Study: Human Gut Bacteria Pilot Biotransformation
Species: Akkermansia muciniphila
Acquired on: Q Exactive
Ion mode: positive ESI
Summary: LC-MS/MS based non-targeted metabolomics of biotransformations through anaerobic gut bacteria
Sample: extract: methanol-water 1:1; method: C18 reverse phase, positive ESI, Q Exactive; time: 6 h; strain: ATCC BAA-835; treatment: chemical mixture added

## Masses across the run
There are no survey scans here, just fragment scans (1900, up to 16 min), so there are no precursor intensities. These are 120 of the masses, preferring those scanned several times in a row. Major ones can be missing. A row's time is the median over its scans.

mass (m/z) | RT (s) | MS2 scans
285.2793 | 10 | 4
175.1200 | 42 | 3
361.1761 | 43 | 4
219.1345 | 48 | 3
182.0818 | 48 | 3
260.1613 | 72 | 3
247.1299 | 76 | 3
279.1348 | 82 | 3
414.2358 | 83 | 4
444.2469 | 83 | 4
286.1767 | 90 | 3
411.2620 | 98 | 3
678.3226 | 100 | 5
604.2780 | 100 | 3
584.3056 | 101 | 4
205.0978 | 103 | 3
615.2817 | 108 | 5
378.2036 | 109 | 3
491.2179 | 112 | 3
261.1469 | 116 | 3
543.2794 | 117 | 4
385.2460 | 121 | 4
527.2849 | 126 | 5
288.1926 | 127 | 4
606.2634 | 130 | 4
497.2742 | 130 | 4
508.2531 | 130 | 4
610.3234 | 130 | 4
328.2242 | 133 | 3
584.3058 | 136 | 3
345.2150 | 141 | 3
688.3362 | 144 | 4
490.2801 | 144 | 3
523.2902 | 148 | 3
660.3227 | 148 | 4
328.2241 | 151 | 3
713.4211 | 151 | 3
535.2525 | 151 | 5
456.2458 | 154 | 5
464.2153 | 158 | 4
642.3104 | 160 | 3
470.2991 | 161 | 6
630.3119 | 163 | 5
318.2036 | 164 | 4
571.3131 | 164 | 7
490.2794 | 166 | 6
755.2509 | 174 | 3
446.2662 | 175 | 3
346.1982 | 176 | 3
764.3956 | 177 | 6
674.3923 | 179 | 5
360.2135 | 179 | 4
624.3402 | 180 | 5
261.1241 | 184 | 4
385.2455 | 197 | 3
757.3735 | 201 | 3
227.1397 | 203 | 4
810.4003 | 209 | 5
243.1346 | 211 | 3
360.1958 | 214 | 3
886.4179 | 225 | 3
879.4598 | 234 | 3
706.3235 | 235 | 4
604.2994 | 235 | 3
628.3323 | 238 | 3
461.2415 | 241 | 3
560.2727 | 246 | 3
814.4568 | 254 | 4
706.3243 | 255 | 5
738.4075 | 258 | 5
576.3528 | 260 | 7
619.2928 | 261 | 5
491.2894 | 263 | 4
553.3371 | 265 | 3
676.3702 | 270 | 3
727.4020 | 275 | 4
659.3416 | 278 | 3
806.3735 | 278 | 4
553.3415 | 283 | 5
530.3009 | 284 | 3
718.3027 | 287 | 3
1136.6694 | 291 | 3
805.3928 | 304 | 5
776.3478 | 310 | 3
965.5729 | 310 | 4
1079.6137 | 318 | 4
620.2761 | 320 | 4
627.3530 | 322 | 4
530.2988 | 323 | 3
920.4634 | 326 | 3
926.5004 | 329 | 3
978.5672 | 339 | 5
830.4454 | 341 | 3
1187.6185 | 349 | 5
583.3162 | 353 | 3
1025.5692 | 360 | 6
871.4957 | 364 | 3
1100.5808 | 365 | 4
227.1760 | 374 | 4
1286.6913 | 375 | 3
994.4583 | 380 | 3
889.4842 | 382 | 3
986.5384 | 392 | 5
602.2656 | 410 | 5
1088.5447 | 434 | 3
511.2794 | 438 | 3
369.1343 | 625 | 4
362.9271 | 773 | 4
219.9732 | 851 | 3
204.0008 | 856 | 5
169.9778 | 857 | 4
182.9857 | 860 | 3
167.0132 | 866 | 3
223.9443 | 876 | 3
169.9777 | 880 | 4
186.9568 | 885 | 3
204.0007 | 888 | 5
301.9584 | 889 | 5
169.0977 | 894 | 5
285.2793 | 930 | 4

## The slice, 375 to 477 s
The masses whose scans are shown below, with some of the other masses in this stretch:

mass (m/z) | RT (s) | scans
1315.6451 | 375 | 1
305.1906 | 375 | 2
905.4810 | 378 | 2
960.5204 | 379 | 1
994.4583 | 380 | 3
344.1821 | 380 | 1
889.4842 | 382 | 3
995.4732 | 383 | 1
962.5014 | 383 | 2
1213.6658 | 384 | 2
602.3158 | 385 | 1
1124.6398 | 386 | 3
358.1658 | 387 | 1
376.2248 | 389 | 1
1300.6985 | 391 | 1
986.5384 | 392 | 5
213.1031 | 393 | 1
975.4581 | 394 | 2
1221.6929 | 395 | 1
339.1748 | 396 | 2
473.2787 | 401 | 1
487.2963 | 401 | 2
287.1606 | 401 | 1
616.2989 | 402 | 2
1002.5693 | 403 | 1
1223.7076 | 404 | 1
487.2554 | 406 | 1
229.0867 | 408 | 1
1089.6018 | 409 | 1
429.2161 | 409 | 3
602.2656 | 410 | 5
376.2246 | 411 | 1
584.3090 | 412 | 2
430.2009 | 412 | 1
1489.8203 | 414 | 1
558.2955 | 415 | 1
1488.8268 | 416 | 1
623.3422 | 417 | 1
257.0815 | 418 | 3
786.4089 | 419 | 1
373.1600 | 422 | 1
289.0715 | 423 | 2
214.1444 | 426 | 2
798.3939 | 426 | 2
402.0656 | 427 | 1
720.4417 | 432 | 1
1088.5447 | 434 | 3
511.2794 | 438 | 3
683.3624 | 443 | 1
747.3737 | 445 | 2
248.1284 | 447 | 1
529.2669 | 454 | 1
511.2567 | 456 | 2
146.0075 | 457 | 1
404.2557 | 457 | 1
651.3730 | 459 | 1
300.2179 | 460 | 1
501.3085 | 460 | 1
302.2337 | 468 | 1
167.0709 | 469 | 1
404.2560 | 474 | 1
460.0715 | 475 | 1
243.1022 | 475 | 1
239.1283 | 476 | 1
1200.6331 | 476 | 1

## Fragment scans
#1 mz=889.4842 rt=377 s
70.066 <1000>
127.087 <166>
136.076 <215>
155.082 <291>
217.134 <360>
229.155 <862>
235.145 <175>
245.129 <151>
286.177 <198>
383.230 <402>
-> [M+H]+ of C46H64N8O10; a weak lead is CCC(C)C(NC(=O)C1CCCN1C(=O)CNC(=O)C1CCCN1C(=O)C(Cc1ccccc1)NC(=O)C1CCCN1C(=O)C(Cc1ccc(O)cc1)NC(=O)C(N)C(C)C)C(=O)O or something close to it. Likely class: Carboxylic acids and derivatives.
Fragment ions:
- 286.177 = C13H24N3O4+
- 245.129 = C14H17N2O2+
- 235.145 = C13H19N2O2+
- 229.155 = C11H21N2O3+
- 217.134 = C13H17N2O+
- 155.082 = C7H11N2O2+
- 136.076 = C8H10NO+
- 127.087 = C6H11N2O+
- 70.066 = C4H8N+
Structure candidates for C46H64N8O10 [M+H]+, most likely first:
- CCC(C)C(NC(=O)C1CCCN1C(=O)CNC(=O)C1CCCN1C(=O)C(Cc1ccccc1)NC(=O)C1CCCN1C(=O)C(Cc1ccc(O)cc1)NC(=O)C(N)C(C)C)C(=O)O, p=0.23
- CCC(C)C(NC(=O)C1CCCN1C(=O)CNC(=O)C1CCCN1C(=O)C(Cc1ccccc1)NC(=O)C1CCCN1C(=O)C(NC(=O)C(N)Cc1ccc(O)cc1)C(C)C)C(=O)O (in silico), p=0.03
- not listed, p=0.74

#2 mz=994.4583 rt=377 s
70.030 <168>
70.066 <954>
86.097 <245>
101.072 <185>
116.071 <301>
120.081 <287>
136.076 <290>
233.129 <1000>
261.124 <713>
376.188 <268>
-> Fragments with one fitting formula: 136.076 C8H10NO+, 120.081 C8H10N+, 116.071 C5H10NO2+, 101.072 C4H9N2O+, 86.097 C5H12N+.

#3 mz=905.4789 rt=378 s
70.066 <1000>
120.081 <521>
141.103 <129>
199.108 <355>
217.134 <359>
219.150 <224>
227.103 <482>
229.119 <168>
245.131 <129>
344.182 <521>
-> Likely CC(NC(=O)C(NC(=O)C(N)Cc1ccccc1)C(C)C)C(=O)N1CCCC1C(=O)NC(Cc1ccccc1)C(=O)N1CCCC1C(=O)NC(CCC(=O)O)C(=O)NC(C(=O)O)C(C)C or a close isomer (C46H64N8O11, [M+H]+). Likely class: Carboxylic acids and derivatives.
Fragment ions:
- 344.182 = C15H26N3O6+
- 229.119 = C10H17N2O4+
- 227.103 = C10H15N2O4+
- 219.150 = C13H19N2O+
- 217.134 = C13H17N2O+
- 199.108 = C9H15N2O3+
- 141.103 = C7H13N2O+
- 120.081 = C8H10N+
- 70.066 = C4H8N+

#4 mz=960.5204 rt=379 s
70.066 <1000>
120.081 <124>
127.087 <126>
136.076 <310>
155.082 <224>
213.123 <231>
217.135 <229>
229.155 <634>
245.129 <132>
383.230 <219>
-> Likely formula C49H69N9O11 ([M+H]+, ion C49H70N9O11+).
Fragment ions:
- 245.129 = C14H17N2O2+
- 229.155 = C11H21N2O3+
- 217.135 = C13H17N2O+
- 213.123 = C10H17N2O3+
- 155.082 = C7H11N2O2+
- 136.076 = C8H10NO+
- 127.087 = C6H11N2O+
- 120.081 = C8H10N+
- 70.066 = C4H8N+

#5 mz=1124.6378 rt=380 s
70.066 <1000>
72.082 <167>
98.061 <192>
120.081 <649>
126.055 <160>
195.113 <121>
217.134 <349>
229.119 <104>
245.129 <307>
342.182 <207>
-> Fragments with one fitting formula: 126.055 C6H8NO2+, 120.081 C8H10N+, 98.061 C5H8NO+.

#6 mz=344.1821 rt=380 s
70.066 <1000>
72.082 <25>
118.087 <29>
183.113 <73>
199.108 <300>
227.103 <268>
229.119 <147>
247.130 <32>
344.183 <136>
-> [M+H]+ of C15H25N3O6; a weak lead is Pro-Glu-Val, CC(C)C(NC(=O)C(CCC(=O)O)NC(=O)C1CCCN1)C(=O)O or something close to it. Likely class: Carboxylic acids and derivatives.
Fragment ions:
- 344.183 = precursor
- 229.119 = C10H17N2O4+ loss of C5H9NO2
- 227.103 = C10H15N2O4+ loss of C5H11NO2
- 199.108 = C9H15N2O3+ loss of C6H11NO3
- 183.113 = C9H15N2O2+ loss of C6H11NO4
- 70.066 = C4H8N+

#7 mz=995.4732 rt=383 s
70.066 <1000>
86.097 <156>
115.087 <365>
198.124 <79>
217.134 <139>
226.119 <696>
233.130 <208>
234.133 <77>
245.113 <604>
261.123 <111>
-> Fragments with one fitting formula: 115.087 C5H11N2O+, 86.097 C5H12N+.

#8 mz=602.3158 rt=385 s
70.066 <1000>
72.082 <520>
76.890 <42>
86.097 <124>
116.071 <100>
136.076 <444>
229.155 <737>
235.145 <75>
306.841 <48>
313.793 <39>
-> Best ion formula, uncertain: C25H44N7O10+. The call may need more than this one scan.
Fragment ions:
- 235.145 = C13H19N2O2+
- 229.155 = C11H21N2O3+
- 136.076 = C8H10NO+
- 116.071 = C5H10NO2+
- 86.097 = C5H12N+
- 72.082 = C4H10N+
- 70.066 = C4H8N+

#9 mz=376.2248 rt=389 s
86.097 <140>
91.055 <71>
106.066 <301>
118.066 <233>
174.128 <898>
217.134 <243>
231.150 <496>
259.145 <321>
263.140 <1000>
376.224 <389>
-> Best ion formula, uncertain: C20H30N3O4+. Likely class: Carboxylic acids and derivatives.
Fragment ions:
- 376.224 = precursor
- 263.140 = C14H19N2O3+ loss of C6H11NO
- 259.145 = C15H19N2O2+ loss of C5H11NO2
- 231.150 = C14H19N2O+ loss of C6H11NO3
- 217.134 = C13H17N2O+ loss of C7H13NO3
- 174.128 = C12H16N+
- 118.066 = C8H8N+
- 106.066 = C7H8N+
- 91.055 = C7H7+
- 86.097 = C5H12N+

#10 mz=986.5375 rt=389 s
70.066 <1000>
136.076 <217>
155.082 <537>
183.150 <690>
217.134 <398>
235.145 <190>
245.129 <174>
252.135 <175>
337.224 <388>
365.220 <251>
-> [M+H]+ of C51H71N9O11; a weak lead is CCC(C)C(NC(=O)C1CCCN1C(=O)CNC(=O)C1CCCN1C(=O)C(Cc1ccccc1)NC(=O)C1CCCN1C(=O)C(Cc1ccc(O)cc1)NC(=O)C(N)C(C)C)C(=O)N1CCCC1C(=O)O or something close to it.
Fragment ions:
- 252.135 = C12H18N3O3+
- 245.129 = C14H17N2O2+
- 235.145 = C13H19N2O2+
- 217.134 = C13H17N2O+
- 183.150 = C10H19N2O+
- 155.082 = C7H11N2O2+
- 136.076 = C8H10NO+
- 70.066 = C4H8N+
Structure candidates for C51H71N9O11 [M+H]+, most likely first:
- CCC(C)C(NC(=O)C1CCCN1C(=O)CNC(=O)C1CCCN1C(=O)C(Cc1ccccc1)NC(=O)C1CCCN1C(=O)C(Cc1ccc(O)cc1)NC(=O)C(N)C(C)C)C(=O)N1CCCC1C(=O)O, p=0.35
- not listed, p=0.65

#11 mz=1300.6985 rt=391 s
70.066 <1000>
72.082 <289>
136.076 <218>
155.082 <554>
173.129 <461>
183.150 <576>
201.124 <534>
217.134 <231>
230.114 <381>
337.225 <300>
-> Best ion formula, uncertain: C64H94N13O16+.
Fragment ions:
- 337.225 = C17H29N4O3+
- 230.114 = C9H16N3O4+
- 217.134 = C13H17N2O+
- 201.124 = C9H17N2O3+
- 183.150 = C10H19N2O+
- 173.129 = C8H17N2O2+
- 155.082 = C7H11N2O2+
- 136.076 = C8H10NO+
- 72.082 = C4H10N+
- 70.066 = C4H8N+

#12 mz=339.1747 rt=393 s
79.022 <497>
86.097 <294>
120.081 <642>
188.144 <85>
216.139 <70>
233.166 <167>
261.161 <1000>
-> Fragments with one fitting formula: 120.081 C8H10N+, 86.097 C5H12N+.

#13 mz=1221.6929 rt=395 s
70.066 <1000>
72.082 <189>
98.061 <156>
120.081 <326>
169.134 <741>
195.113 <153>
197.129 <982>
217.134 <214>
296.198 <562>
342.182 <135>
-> Fragments with one fitting formula: 169.134 C9H17N2O+, 120.081 C8H10N+, 98.061 C5H8NO+.

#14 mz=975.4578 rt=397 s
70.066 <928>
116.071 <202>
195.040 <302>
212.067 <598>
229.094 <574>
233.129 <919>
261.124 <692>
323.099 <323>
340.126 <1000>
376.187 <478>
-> Likely formula C47H62N10O13 ([M+H]+, ion C47H63N10O13+). Likely class: Polypeptides.
Fragment ions:
- 376.187 = C19H26N3O5+
- 340.126 = C13H18N5O6+
- 261.124 = C14H17N2O3+
- 233.129 = C13H17N2O2+
- 229.094 = C8H13N4O4+
- 212.067 = C8H10N3O4+
- 195.040 = C8H7N2O4+
- 116.071 = C5H10NO2+
- 70.066 = C4H8N+

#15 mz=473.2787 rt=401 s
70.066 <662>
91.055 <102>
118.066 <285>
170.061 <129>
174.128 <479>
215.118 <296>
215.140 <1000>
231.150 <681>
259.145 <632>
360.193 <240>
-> Best ion formula, uncertain: C25H37N4O5+.
Fragment ions:
- 360.193 = C19H26N3O4+ loss of C6H11NO
- 259.145 = C15H19N2O2+
- 231.150 = C14H19N2O+
- 215.140 = C10H19N2O3+
- 215.118 = C13H15N2O+
- 174.128 = C12H16N+
- 170.061 = C11H8NO+
- 118.066 = C8H8N+
- 91.055 = C7H7+
- 70.066 = C4H8N+

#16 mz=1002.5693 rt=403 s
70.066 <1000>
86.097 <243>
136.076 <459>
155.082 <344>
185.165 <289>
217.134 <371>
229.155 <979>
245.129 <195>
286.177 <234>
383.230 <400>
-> Best ion formula, uncertain: C52H76N9O11+.
Fragment ions:
- 286.177 = C13H24N3O4+
- 245.129 = C14H17N2O2+
- 229.155 = C11H21N2O3+
- 217.134 = C13H17N2O+
- 185.165 = C10H21N2O+
- 155.082 = C7H11N2O2+
- 136.076 = C8H10NO+
- 86.097 = C5H12N+
- 70.066 = C4H8N+

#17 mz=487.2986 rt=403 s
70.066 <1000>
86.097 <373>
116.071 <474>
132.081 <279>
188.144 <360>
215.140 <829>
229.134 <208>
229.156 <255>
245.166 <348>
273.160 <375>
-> Fragments with one fitting formula: 132.081 C9H10N+, 116.071 C5H10NO2+, 86.097 C5H12N+.

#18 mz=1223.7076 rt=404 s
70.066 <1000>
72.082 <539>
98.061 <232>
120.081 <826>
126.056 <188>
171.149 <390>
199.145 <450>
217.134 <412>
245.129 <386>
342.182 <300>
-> Best ion formula, uncertain: C60H95N12O15+.
Fragment ions:
- 342.182 = C19H24N3O3+
- 245.129 = C14H17N2O2+
- 217.134 = C13H17N2O+
- 199.145 = C10H19N2O2+
- 171.149 = C9H19N2O+
- 126.056 = C6H8NO2+
- 120.081 = C8H10N+
- 98.061 = C5H8NO+
- 72.082 = C4H10N+
- 70.066 = C4H8N+

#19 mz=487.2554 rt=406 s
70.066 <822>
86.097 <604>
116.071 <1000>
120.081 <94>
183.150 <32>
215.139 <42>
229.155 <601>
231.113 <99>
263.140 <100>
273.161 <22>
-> Best ion formula, uncertain: C25H35N4O6+.
Fragment ions:
- 263.140 = C14H19N2O3+
- 231.113 = C13H15N2O2+
- 229.155 = C11H21N2O3+
- 215.139 = C10H19N2O3+
- 120.081 = C8H10N+
- 116.071 = C5H10NO2+
- 86.097 = C5H12N+
- 70.066 = C4H8N+
Structure candidates for C25H34N4O6 [M+H]+, most likely first:
- CC(C)CC(NC(=O)C(Cc1ccccc1)NC(=O)C1CCC(=O)N1)C(=O)N1CCCC1C(=O)O (in silico), p=0.14
- not listed, p=0.86

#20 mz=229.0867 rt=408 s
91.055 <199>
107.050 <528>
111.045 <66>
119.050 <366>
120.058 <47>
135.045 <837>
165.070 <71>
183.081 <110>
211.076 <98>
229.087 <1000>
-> [M+H]+ of C14H12O3, probably O=C1C=C(C=Cc2ccc(O)cc2)C=C(O)C1. Likely class: Stilbenes.
Fragment ions:
- 229.087 = precursor
- 211.076 = C14H11O2+ loss of H2O
- 183.081 = C13H11O+ loss of CH2O2
- 165.070 = C13H9+ loss of CH2O2 + H2O
- 135.045 = C8H7O2+ (*C=CC1=CC(=O)CC(O)=C1)
- 119.050 = C8H7O+ (*C=Cc1ccc(O)cc1)
- 111.045 = C6H7O2+ (*C1=CC(=O)CC(O)=C1)
- 107.050 = C7H7O+ loss of C7H6O2
- 91.055 = C7H7+ benzyl/tropylium
Structure candidates for C14H12O3 [M+H]+, most likely first:
- O=C1C=C(C=Cc2ccc(O)cc2)C=C(O)C1, p=0.75
- not listed, p=0.25

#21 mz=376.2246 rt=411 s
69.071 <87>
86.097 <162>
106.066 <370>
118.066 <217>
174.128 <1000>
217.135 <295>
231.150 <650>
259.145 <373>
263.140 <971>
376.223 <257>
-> Best ion formula, uncertain: C20H30N3O4+. Likely class: Carboxylic acids and derivatives.
Fragment ions:
- 376.223 = precursor
- 263.140 = C14H19N2O3+ loss of C6H11NO
- 259.145 = C15H19N2O2+ loss of C5H11NO2
- 231.150 = C14H19N2O+ loss of C6H11NO3
- 217.135 = C13H17N2O+ loss of C7H13NO3
- 174.128 = C12H16N+
- 118.066 = C8H8N+
- 106.066 = C7H8N+
- 86.097 = C5H12N+
- 69.071 = C5H9+

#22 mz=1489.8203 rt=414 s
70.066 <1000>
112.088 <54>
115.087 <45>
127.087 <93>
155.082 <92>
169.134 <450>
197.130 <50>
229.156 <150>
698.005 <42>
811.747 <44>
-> Fragments with one fitting formula: 169.134 C9H17N2O+, 155.082 C7H11N2O2+, 127.087 C6H11N2O+, 112.088 C5H10N3+.

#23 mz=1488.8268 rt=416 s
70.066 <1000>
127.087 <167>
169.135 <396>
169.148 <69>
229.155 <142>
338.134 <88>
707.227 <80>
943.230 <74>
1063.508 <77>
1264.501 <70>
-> Fragments with one fitting formula: 169.135 C9H17N2O+, 127.087 C6H11N2O+.

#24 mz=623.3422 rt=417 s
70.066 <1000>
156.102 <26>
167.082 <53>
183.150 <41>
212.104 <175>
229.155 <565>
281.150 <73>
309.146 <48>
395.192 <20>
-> Best ion formula, uncertain: C29H47N6O9+.
Fragment ions:
- 281.150 = C14H21N2O4+
- 229.155 = C11H21N2O3+
- 212.104 = C9H14N3O3+
- 183.150 = C10H19N2O+
- 167.082 = C8H11N2O2+
- 70.066 = C4H8N+

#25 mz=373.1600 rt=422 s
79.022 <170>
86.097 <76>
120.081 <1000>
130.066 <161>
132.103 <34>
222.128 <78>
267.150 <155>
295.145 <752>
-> Fragments with one fitting formula: 130.066 C9H8N+, 120.081 C8H10N+. Candidate ion formulas, none certain: C20H25N2O3S+, score 0.23.

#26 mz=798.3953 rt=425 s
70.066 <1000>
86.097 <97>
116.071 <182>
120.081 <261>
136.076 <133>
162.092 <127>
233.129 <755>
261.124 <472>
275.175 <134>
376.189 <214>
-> Best ion formula, uncertain: C40H56N5O12+.
Fragment ions:
- 376.189 = C19H26N3O5+
- 275.175 = C14H21N5O+•
- 261.124 = C14H17N2O3+
- 233.129 = C13H17N2O2+
- 162.092 = C10H12NO+
- 136.076 = C8H10NO+
- 120.081 = C8H10N+
- 116.071 = C5H10NO2+
- 86.097 = C5H12N+
- 70.066 = C4H8N+

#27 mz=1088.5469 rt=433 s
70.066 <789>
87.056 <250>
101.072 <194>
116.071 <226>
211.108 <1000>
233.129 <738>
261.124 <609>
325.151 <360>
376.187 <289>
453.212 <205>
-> Best ion formula, uncertain: C53H74N11O14+.
Fragment ions:
- 261.124 = C14H17N2O3+
- 233.129 = C13H17N2O2+
- 211.108 = C10H15N2O3+
- 116.071 = C5H10NO2+
- 101.072 = C4H9N2O+
- 87.056 = C3H7N2O+
- 70.066 = C4H8N+

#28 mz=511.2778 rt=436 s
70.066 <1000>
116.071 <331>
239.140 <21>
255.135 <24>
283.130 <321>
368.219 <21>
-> Likely formula C24H38N4O8 ([M+H]+, ion C24H39N4O8+). This scan alone may not settle the call.
Fragment ions:
- 283.130 = C13H19N2O5+
- 116.071 = C5H10NO2+
- 70.066 = C4H8N+

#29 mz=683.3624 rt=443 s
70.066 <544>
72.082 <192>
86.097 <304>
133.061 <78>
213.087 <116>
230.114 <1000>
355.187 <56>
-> Best ion formula, uncertain: C31H51N6O11+.
Fragment ions:
- 230.114 = C9H16N3O4+
- 213.087 = C9H13N2O4+
- 133.061 = C4H9N2O3+
- 86.097 = C5H12N+
- 72.082 = C4H10N+
- 70.066 = C4H8N+

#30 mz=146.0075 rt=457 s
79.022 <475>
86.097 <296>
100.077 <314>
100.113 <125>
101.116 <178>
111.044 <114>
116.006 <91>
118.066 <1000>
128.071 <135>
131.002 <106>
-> Unassigned.

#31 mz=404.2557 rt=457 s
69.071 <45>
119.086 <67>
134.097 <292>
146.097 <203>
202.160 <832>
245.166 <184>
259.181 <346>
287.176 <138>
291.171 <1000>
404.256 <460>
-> Candidate ion formulas, none certain: C22H34N3O4+, score 0.87. The first would be C22H33N3O4 as [M+H]+. Under C22H34N3O4+: fragments: 291.171 C16H23N2O3+, 287.176 C17H23N2O2+, 259.181 C16H23N2O+, 245.166 C15H21N2O+, 202.160 C14H20N+, 146.097 C10H12N+, 134.097 C9H12N+, 119.086 C9H11+, 69.071 C5H9+.

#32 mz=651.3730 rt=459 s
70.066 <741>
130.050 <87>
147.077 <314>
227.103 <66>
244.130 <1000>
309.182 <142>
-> Best ion formula, uncertain: C31H51N6O9+.
Fragment ions:
- 309.182 = C16H25N2O4+
- 244.130 = C10H18N3O4+
- 227.103 = C10H15N2O4+
- 147.077 = C5H11N2O3+
- 130.050 = C5H8NO3+
- 70.066 = C4H8N+

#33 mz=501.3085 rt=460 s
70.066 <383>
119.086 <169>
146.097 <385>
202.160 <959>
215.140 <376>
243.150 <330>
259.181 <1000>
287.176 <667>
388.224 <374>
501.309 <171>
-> Fragments with one fitting formula: 146.097 C10H12N+, 119.086 C9H11+. Candidate ion formulas, none certain: C27H41N4O5+, score 0.24.

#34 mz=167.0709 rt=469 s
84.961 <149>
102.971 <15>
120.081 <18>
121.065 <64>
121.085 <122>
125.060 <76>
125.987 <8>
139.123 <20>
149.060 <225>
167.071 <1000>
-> Tentatively Paeonol, COc1ccc(C(C)=O)c(O)c1 (C9H10O3, [M+H]+). Likely class: Organooxygen compounds.
Fragment ions:
- 167.071 = precursor
- 149.060 = C9H9O2+ loss of H2O
- 125.060 = C7H9O2+ loss of C2H2O
- 121.065 = C8H9O+ loss of CH2O2
Structure candidates for C9H10O3 [M+H]+, most likely first:
- Paeonol, COc1ccc(C(C)=O)c(O)c1, p=0.68
- 2'-Hydroxy-5'-methoxyacetophenone, COc1ccc(O)c(C(C)=O)c1, p=0.05
- COc1cccc(O)c1C(C)=O, p=0.05
- not listed, p=0.22

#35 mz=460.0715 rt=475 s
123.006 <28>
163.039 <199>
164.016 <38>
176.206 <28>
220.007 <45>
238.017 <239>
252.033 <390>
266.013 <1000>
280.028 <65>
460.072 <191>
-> Candidate ion formulas, none certain: C15H19NNaO14+, score 0.59. The first would be C15H19NO14 as [M+Na]+. Under C15H19NNaO14+: assigned ions: 280.028 C6H11NNaO10+, 266.013 C5H9NNaO10+, 252.033 C5H11NNaO9+, 238.017 C4H9NNaO9+, 220.007 C4H7NNaO8+, 163.039 C9H7O3+.

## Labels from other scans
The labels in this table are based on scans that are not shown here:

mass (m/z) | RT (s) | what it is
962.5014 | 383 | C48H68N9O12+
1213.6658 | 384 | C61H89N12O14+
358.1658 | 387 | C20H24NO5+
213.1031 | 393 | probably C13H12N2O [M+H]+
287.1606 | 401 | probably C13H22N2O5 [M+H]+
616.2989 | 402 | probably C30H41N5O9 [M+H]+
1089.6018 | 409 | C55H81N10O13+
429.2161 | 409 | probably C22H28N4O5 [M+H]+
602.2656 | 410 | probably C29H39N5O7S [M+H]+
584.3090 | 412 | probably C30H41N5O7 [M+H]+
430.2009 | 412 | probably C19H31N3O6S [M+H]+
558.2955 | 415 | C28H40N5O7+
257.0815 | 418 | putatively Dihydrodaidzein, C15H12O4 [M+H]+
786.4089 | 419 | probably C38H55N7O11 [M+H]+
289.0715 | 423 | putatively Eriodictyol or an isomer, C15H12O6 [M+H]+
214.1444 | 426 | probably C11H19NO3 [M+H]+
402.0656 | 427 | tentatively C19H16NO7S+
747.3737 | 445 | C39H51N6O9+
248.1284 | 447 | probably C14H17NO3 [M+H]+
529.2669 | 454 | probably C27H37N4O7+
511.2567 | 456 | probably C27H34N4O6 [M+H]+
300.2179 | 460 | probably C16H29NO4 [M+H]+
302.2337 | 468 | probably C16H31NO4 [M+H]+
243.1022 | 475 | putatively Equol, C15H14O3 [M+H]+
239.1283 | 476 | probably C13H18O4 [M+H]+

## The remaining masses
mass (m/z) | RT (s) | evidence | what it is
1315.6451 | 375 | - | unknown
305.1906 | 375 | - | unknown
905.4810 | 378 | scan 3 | likely CC(NC(=O)C(NC(=O)C(N)Cc1ccccc1)C(C)C)C(=O)N1CCCC1C(=O)NC(Cc1ccccc1)C(=O)N1CCCC1C(=O)NC(CCC(=O)O)C(=O)NC(C(=O)O)C(C)C or an isomer, C46H64N8O11 [M+H]+
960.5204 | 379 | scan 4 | probably C49H69N9O11 [M+H]+
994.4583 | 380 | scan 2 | unknown
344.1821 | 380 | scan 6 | tentatively Pro-Glu-Val or an isomer, C15H25N3O6 [M+H]+
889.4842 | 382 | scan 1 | tentatively CCC(C)C(NC(=O)C1CCCN1C(=O)CNC(=O)C1CCCN1C(=O)C(Cc1ccccc1)NC(=O)C1CCCN1C(=O)C(Cc1ccc(O)cc1)NC(=O)C(N)C(C)C)C(=O)O or an isomer, C46H64N8O10 [M+H]+
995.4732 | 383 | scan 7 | unknown
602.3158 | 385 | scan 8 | tentatively C25H44N7O10+
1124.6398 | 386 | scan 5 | unknown
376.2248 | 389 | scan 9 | tentatively C20H30N3O4+
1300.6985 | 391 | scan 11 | tentatively C64H94N13O16+
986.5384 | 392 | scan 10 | tentatively CCC(C)C(NC(=O)C1CCCN1C(=O)CNC(=O)C1CCCN1C(=O)C(Cc1ccccc1)NC(=O)C1CCCN1C(=O)C(Cc1ccc(O)cc1)NC(=O)C(N)C(C)C)C(=O)N1CCCC1C(=O)O or an isomer, C51H71N9O11 [M+H]+
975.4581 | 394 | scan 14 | probably C47H62N10O13 [M+H]+
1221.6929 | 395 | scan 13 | unknown
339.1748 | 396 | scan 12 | unknown
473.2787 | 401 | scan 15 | tentatively C25H37N4O5+
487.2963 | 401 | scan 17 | unknown
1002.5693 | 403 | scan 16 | tentatively C52H76N9O11+
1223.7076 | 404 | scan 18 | tentatively C60H95N12O15+
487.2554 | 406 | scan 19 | tentatively C25H35N4O6+
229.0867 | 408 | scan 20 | likely O=C1C=C(C=Cc2ccc(O)cc2)C=C(O)C1, C14H12O3 [M+H]+
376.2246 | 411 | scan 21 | tentatively C20H30N3O4+
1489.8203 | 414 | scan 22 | unknown
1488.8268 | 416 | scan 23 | unknown
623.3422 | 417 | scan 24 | tentatively C29H47N6O9+
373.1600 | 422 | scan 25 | unknown
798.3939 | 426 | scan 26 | tentatively C40H56N5O12+
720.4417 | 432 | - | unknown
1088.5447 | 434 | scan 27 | tentatively C53H74N11O14+
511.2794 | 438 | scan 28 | probably C24H38N4O8 [M+H]+
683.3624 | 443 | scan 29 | tentatively C31H51N6O11+
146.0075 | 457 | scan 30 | unknown
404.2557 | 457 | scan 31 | unknown
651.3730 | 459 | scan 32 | tentatively C31H51N6O9+
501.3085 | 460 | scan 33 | unknown
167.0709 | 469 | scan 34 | tentatively Paeonol, C9H10O3 [M+H]+
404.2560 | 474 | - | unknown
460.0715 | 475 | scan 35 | unknown
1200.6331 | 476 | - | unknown